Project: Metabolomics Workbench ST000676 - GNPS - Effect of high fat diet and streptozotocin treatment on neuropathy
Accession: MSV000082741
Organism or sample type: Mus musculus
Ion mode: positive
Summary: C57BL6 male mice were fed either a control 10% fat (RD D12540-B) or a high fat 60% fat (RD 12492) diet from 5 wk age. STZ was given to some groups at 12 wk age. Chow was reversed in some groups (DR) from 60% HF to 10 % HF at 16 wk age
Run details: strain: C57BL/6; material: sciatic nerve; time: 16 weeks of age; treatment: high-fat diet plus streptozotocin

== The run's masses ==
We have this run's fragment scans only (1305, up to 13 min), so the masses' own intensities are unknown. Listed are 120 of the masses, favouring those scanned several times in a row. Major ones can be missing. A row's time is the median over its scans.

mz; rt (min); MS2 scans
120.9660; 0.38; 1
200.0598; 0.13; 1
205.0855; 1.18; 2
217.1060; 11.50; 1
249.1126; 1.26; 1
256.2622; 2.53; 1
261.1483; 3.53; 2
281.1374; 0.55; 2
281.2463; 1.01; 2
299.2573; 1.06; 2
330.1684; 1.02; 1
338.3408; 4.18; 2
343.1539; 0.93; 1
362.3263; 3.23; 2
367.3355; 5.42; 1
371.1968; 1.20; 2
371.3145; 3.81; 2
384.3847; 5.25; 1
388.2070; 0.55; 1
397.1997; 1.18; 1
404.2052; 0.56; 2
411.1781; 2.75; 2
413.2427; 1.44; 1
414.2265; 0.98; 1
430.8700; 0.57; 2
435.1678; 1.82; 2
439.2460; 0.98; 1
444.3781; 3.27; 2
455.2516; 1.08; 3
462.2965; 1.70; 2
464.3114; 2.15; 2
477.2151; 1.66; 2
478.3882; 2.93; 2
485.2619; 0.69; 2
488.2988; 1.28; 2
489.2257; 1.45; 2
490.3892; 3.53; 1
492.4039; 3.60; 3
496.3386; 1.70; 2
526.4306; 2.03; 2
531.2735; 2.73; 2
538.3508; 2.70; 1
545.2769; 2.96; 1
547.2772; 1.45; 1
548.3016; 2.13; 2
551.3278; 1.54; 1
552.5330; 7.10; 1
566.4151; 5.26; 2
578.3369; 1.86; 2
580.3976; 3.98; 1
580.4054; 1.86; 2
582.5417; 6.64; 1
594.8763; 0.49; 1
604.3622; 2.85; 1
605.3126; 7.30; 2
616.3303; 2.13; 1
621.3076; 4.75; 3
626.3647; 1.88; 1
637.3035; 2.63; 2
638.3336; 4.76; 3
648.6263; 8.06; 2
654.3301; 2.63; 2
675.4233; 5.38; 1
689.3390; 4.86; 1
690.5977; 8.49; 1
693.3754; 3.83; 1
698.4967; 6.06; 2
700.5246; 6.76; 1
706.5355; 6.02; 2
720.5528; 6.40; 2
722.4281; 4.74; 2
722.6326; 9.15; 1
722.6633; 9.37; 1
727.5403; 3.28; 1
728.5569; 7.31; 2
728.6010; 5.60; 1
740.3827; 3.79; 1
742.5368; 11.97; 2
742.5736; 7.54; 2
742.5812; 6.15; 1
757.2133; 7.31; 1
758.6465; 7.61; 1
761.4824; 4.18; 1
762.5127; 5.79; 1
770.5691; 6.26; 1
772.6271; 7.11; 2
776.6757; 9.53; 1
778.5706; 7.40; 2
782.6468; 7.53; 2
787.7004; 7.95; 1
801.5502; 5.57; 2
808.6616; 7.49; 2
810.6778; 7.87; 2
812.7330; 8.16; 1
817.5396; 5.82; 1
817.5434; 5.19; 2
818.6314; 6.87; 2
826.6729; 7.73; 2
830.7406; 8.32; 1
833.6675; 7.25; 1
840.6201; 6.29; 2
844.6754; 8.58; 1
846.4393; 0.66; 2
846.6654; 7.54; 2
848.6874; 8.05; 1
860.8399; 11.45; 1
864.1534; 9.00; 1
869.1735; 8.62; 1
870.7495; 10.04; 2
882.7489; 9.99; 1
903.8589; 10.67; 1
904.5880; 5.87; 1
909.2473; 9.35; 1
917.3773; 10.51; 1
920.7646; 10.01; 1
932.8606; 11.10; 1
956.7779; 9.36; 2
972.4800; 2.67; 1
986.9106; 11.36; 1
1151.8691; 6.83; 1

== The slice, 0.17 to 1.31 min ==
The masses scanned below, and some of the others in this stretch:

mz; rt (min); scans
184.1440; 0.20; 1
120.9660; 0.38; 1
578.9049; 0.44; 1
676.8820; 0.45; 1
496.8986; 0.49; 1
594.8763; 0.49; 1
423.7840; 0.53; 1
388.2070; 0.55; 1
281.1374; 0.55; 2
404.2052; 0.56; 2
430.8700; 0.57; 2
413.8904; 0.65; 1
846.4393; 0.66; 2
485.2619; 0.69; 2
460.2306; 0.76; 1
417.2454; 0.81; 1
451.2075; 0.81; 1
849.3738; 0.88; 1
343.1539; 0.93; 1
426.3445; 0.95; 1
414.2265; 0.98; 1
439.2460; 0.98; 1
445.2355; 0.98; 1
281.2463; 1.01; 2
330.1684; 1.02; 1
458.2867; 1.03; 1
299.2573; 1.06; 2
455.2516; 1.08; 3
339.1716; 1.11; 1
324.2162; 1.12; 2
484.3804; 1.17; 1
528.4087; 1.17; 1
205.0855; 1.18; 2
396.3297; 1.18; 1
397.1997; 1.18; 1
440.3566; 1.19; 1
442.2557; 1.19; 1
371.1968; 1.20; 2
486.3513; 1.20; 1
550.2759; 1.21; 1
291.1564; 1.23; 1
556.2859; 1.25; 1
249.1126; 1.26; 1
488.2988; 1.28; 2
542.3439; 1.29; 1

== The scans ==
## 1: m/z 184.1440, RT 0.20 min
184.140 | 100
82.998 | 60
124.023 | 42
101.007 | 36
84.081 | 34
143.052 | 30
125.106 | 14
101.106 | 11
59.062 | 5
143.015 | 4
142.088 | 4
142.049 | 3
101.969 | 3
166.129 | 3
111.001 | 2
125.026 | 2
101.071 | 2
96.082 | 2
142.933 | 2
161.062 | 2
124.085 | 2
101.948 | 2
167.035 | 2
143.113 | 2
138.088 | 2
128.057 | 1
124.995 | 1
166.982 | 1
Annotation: Fragments with one fitting formula: 101.106 C5H13N2+, 84.081 C5H10N+. Often a marker: 84.081 (lysine or pipecolate immonium); isomers are possible.

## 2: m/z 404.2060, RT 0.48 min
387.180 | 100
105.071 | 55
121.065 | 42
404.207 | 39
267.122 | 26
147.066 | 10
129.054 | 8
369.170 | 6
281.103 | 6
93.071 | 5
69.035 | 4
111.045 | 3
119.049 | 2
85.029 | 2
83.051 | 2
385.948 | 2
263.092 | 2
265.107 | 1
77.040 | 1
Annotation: Ion C22H30NO6+, likely [M+NH4]+ of C22H26O6; structure open. Estimated probability 0.99.
Structure candidates for C22H26O6 [M+NH4]+, most likely first:
- Cc1ccc(C2OC3COC(c4ccc(C)cc4)OC3C(C(O)CO)O2)cc1 0.47
- Cc1cccc(C2OC3COC(c4cccc(C)c4)OC3C(C(O)CO)O2)c1 0.06
- Cc1ccccc1C1OC2COC(c3ccccc3C)OC2C(C(O)CO)O1 0.05
- Cc1ccc(C2OCC(C3OC(c4ccc(C)cc4)OC3C(O)CO)O2)cc1 0.04
- none of these 0.38
Peak formulas, by exact mass:
- 105.071: C8H9+
- 121.065: C8H9O+
- 129.054: C6H9O3+
- 147.066: C6H11O4+
- 267.122: C14H19O5+
- 281.103: C14H17O6+
- 369.170: C22H25O5+ loss of H2O + NH3
- 387.180: C22H27O6+ loss of NH3
- 404.207: C22H30NO6+ (precursor)

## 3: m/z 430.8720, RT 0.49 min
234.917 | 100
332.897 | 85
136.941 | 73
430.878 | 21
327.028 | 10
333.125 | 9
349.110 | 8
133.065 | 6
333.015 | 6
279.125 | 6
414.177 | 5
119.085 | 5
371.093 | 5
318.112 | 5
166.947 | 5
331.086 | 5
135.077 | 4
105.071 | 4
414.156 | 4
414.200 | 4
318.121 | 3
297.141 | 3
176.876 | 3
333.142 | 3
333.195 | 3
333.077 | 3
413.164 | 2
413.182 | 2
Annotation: Losses from the precursor: H3PO4 to 332.897. Fragments with one fitting formula: 119.085 C9H11+.

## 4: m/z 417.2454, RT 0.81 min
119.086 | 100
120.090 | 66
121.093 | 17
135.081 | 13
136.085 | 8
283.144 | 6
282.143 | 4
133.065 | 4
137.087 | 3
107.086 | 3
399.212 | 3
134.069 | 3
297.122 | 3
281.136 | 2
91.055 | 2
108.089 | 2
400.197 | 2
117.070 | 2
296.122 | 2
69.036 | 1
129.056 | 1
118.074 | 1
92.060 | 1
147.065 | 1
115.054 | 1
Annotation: Fragments with one fitting formula: 135.081 C9H11O+, 119.086 C9H11+.

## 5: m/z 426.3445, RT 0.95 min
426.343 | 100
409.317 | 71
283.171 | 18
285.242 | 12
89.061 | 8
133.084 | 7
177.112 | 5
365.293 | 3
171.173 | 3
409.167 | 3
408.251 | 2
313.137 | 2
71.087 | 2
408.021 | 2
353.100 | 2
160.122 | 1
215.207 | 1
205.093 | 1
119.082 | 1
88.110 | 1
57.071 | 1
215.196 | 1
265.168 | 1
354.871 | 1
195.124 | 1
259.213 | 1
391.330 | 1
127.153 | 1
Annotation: [M+NH4]+ of C21H44O7; best candidate, uncertain: CCCCCCCCCOCCOCCOCCOCCOCCOCCO. Estimated probability 0.50.
Structure candidates for C21H44O7 [M+NH4]+, most likely first:
- CCCCCCCCCOCCOCCOCCOCCOCCOCCO 0.50
- none of these 0.50
Peak formulas, by exact mass:
- 171.173: C11H23O+
- 177.112: C8H17O4+
- 409.317: C21H45O7+ loss of NH3
- 426.343: C21H48NO7+ (precursor)

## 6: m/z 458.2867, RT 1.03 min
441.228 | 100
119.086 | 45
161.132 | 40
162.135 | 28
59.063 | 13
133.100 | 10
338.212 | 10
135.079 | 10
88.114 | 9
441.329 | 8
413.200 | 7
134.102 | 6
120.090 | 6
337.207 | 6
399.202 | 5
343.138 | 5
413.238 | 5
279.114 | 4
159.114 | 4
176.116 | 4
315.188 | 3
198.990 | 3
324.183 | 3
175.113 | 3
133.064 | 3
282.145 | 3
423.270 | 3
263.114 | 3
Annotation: Fragments with one fitting formula: 161.132 C12H17+, 133.100 C10H13+, 119.086 C9H11+.

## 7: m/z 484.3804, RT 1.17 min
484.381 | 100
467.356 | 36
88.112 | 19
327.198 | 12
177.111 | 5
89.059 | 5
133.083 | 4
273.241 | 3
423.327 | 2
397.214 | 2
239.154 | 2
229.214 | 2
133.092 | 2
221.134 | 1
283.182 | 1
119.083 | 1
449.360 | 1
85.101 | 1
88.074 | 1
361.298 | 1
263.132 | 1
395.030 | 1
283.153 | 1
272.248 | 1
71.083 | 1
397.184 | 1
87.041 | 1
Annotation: Losses from the precursor: NH3 to 467.356. Fragments with one fitting formula: 89.059 C4H9O2+, 88.112 C5H14N+.

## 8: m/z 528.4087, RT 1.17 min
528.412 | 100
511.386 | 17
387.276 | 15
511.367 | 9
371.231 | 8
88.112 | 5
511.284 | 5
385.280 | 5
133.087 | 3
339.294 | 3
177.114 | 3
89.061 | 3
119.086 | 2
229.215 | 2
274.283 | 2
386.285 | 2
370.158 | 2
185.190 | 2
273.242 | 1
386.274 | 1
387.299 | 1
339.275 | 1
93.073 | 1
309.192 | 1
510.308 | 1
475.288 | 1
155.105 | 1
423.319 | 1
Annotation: Composition C26H58NO9+; not identified further. This scan alone may not settle the call.

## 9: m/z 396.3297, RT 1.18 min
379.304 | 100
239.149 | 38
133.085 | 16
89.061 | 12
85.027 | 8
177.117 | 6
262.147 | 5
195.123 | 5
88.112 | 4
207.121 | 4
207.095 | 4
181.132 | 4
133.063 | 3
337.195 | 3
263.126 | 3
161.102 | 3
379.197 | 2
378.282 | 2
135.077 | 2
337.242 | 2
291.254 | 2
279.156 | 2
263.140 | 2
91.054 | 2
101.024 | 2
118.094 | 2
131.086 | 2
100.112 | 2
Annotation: Ion C20H46NO6+, likely [M+NH4]+ of C20H42O6; structure open. This scan alone may not settle the call. Estimated probability 0.73.
Structure candidates for C20H42O6 [M+NH4]+, most likely first:
- 2-[2-[2-[2-(2-decoxyethoxy)ethoxy]ethoxy]ethoxy]ethanol, CCCCCCCCCCOCCOCCOCCOCCOCCO 0.34
- none of these 0.66
Peak formulas, by exact mass:
- 85.027: C4H5O2+
- 133.085: C6H13O3+
- 195.123: C8H19O5+
- 239.149: C10H23O6+
- 379.304: C20H43O6+ loss of NH3

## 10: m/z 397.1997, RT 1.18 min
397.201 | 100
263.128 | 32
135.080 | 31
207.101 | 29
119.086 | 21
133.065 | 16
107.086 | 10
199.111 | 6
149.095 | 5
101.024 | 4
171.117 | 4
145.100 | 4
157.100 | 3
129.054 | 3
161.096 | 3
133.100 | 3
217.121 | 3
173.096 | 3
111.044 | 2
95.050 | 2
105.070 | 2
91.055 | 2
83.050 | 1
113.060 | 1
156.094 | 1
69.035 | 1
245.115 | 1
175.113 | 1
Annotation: Ion formula probably C24H29O5+. Estimated probability 0.58.
Structure candidates for C24H30O6 [M+H-H2O]+, most likely first:
- Dimethyldibenzylidene sorbitol, Cc1ccc(C2OC3COC(c4ccc(C)c(C)c4)OC3C(C(O)CO)O2)cc1C 0.10
- Cc1cc(C)cc(C2OC3COC(c4cc(C)cc(C)c4)OC3C(C(O)CO)O2)c1 0.03
- none of these 0.87
Peak formulas, by exact mass:
- 83.050: C5H7O+
- 91.055: C7H7+
- 95.050: C6H7O+
- 101.024: C4H5O3+
- 105.070: C8H9+
- 107.086: C8H11+
- 111.044: C6H7O2+
- 119.086: C9H11+
- 129.054: C6H9O3+
- 133.065: C9H9O+
- 133.100: C10H13+
- 135.080: C9H11O+
- 145.100: C11H13+
- 149.095: C10H13O+
- 157.100: C12H13+
- 161.096: C11H13O+
- 171.117: C13H15+
- 173.096: C12H13O+
- 199.111: C14H15O+
- 207.101: C12H15O3+
- 217.121: C14H17O2+
- 263.128: C15H19O4+
- 397.201: C24H29O5+ (precursor)

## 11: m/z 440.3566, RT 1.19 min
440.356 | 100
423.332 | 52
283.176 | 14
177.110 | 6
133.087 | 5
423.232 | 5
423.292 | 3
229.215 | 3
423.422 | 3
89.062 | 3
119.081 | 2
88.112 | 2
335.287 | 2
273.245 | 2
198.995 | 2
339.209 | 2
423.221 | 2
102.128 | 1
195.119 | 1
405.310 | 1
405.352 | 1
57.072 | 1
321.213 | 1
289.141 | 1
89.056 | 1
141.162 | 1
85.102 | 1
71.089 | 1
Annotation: Ion C22H50NO7+, likely [M+NH4]+ of C22H46O7; structure open. This scan alone may not settle the call. Estimated probability 0.87.
Structure candidates for C22H46O7 [M+NH4]+, most likely first:
- CCCCCCCCCCOCCOCCOCCOCCOCCOCCO 0.43
- CCCCCC(CCC)COCCOCCOCCOCCOCCOCCO 0.04
- CCCCCCCC(C)COCCOCCOCCOCCOCCOCCO 0.03
- CC(C)CCCCCCCOCCOCCOCCOCCOCCOCCO 0.03
- none of these 0.47
Peak formulas, by exact mass:
- 229.215: C14H29O2+
- 283.176: C12H27O7+
- 423.332: C22H47O7+ loss of NH3
- 440.356: C22H50NO7+ (precursor)

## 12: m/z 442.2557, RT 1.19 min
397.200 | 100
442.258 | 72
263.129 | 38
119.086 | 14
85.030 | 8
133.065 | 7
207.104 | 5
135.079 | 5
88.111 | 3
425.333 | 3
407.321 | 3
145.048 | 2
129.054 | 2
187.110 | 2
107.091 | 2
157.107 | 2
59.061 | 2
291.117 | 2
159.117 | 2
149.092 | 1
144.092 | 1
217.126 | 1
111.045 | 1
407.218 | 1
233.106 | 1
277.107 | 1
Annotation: Losses from the precursor: C2H7N to 397.200. Fragments with one fitting formula: 119.086 C9H11+.

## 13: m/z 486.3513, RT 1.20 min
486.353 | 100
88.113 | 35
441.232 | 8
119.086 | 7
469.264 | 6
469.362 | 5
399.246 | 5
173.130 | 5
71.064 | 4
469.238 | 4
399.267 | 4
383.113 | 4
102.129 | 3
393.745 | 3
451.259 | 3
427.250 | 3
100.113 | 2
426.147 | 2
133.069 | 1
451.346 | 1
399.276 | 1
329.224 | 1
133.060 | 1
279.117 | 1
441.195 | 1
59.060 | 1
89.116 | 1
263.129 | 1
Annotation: Fragments with one fitting formula: 119.086 C9H11+, 88.113 C5H14N+.

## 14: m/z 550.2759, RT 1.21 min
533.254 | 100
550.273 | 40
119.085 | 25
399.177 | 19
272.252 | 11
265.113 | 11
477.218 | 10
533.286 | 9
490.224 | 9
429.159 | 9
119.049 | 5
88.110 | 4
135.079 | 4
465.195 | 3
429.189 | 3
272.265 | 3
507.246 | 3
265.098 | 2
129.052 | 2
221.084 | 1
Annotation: Losses from the precursor: NH3 to 533.254. Fragments with one fitting formula: 119.085 C9H11+.

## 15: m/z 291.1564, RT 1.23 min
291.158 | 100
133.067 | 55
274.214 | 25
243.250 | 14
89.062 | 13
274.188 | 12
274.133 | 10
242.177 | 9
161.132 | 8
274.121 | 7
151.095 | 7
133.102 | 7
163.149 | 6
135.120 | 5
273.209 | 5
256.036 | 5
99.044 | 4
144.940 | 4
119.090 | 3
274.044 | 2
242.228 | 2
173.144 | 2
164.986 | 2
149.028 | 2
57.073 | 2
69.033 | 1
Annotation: Ion formula probably C17H23O4+. This ion alone may not settle the call.

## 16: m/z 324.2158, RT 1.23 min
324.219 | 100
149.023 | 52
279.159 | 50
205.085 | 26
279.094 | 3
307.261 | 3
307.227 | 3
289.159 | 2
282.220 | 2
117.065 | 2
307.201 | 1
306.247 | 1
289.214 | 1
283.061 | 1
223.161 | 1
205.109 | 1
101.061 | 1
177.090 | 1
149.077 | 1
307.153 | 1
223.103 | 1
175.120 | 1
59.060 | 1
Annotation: Composition C18H30NO4+; not identified further. This scan alone may not settle the call. Estimated probability 0.93.
Peak formulas, by exact mass:
- 149.023: C8H5O3+
- 279.159: C16H23O4+ loss of C2H7N
- 324.219: C18H30NO4+ (precursor)

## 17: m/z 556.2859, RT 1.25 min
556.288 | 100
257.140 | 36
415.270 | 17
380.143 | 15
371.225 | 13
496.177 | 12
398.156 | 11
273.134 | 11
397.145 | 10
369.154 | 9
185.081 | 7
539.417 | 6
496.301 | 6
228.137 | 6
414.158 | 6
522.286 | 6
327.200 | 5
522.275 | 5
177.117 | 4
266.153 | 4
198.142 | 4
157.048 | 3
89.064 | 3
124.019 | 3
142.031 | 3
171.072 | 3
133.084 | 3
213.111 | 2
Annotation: Ion formula probably C29H43NNaO8+. This ion alone may not settle the call. Estimated probability 0.82.
Peak formulas, by exact mass:
- 157.048: C5H10NaO4+
- 185.081: C9H13O4+
- 213.111: C11H17O4+
- 228.137: C13H19NNaO+
- 257.140: C16H19NO2+•
- 273.134: C13H21O6+
- 327.200: C14H31O8+
- 371.225: C26H29NO+•
- 380.143: C17H25NaO8+•
- 398.156: C20H25NNaO6+
- 415.270: C22H39O7+
- 556.288: C29H43NNaO8+ (precursor)

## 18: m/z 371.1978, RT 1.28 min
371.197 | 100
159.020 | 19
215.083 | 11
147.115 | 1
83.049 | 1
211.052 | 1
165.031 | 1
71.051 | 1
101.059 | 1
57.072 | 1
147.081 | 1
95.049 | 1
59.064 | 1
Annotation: Reads as metal adduct ion. Estimated probability 0.51.

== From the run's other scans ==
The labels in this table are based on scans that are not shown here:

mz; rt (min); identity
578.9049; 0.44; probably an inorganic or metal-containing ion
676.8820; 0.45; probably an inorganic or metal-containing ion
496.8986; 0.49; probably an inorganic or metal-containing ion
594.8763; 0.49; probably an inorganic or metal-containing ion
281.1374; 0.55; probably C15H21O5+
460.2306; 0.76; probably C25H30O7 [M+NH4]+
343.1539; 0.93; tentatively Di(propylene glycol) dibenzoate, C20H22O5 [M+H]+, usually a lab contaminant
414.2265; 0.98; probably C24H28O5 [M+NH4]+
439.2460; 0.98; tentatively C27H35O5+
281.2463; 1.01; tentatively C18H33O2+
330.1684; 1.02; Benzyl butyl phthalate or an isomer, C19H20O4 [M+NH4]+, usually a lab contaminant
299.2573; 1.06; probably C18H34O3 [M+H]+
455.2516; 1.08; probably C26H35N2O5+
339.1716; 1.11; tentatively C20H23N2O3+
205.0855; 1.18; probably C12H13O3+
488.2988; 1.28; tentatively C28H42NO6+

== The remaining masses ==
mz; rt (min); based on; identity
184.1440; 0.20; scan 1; unassigned
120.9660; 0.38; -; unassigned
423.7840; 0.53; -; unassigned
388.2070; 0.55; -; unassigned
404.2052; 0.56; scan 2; probably C22H26O6 [M+NH4]+
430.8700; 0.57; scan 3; unassigned
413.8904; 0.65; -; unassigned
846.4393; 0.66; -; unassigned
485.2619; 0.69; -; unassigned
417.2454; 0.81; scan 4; unassigned
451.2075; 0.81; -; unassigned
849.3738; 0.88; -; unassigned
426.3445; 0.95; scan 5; tentatively CCCCCCCCCOCCOCCOCCOCCOCCOCCO, C21H44O7 [M+NH4]+, usually a lab contaminant
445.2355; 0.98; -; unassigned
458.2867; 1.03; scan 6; unassigned
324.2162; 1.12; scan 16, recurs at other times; probably C18H30NO4+ (perhaps background, or a peak's tail)
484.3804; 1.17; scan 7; unassigned
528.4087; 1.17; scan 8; probably C26H58NO9+
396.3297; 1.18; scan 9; probably C20H42O6 [M+NH4]+
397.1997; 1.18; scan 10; tentatively C24H29O5+
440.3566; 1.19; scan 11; probably C22H46O7 [M+NH4]+
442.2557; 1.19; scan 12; unassigned
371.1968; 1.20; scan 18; probably a metal adduct ion
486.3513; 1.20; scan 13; unassigned
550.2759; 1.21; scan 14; unassigned
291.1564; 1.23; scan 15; tentatively C17H23O4+
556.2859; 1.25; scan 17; tentatively C29H43NNaO8+
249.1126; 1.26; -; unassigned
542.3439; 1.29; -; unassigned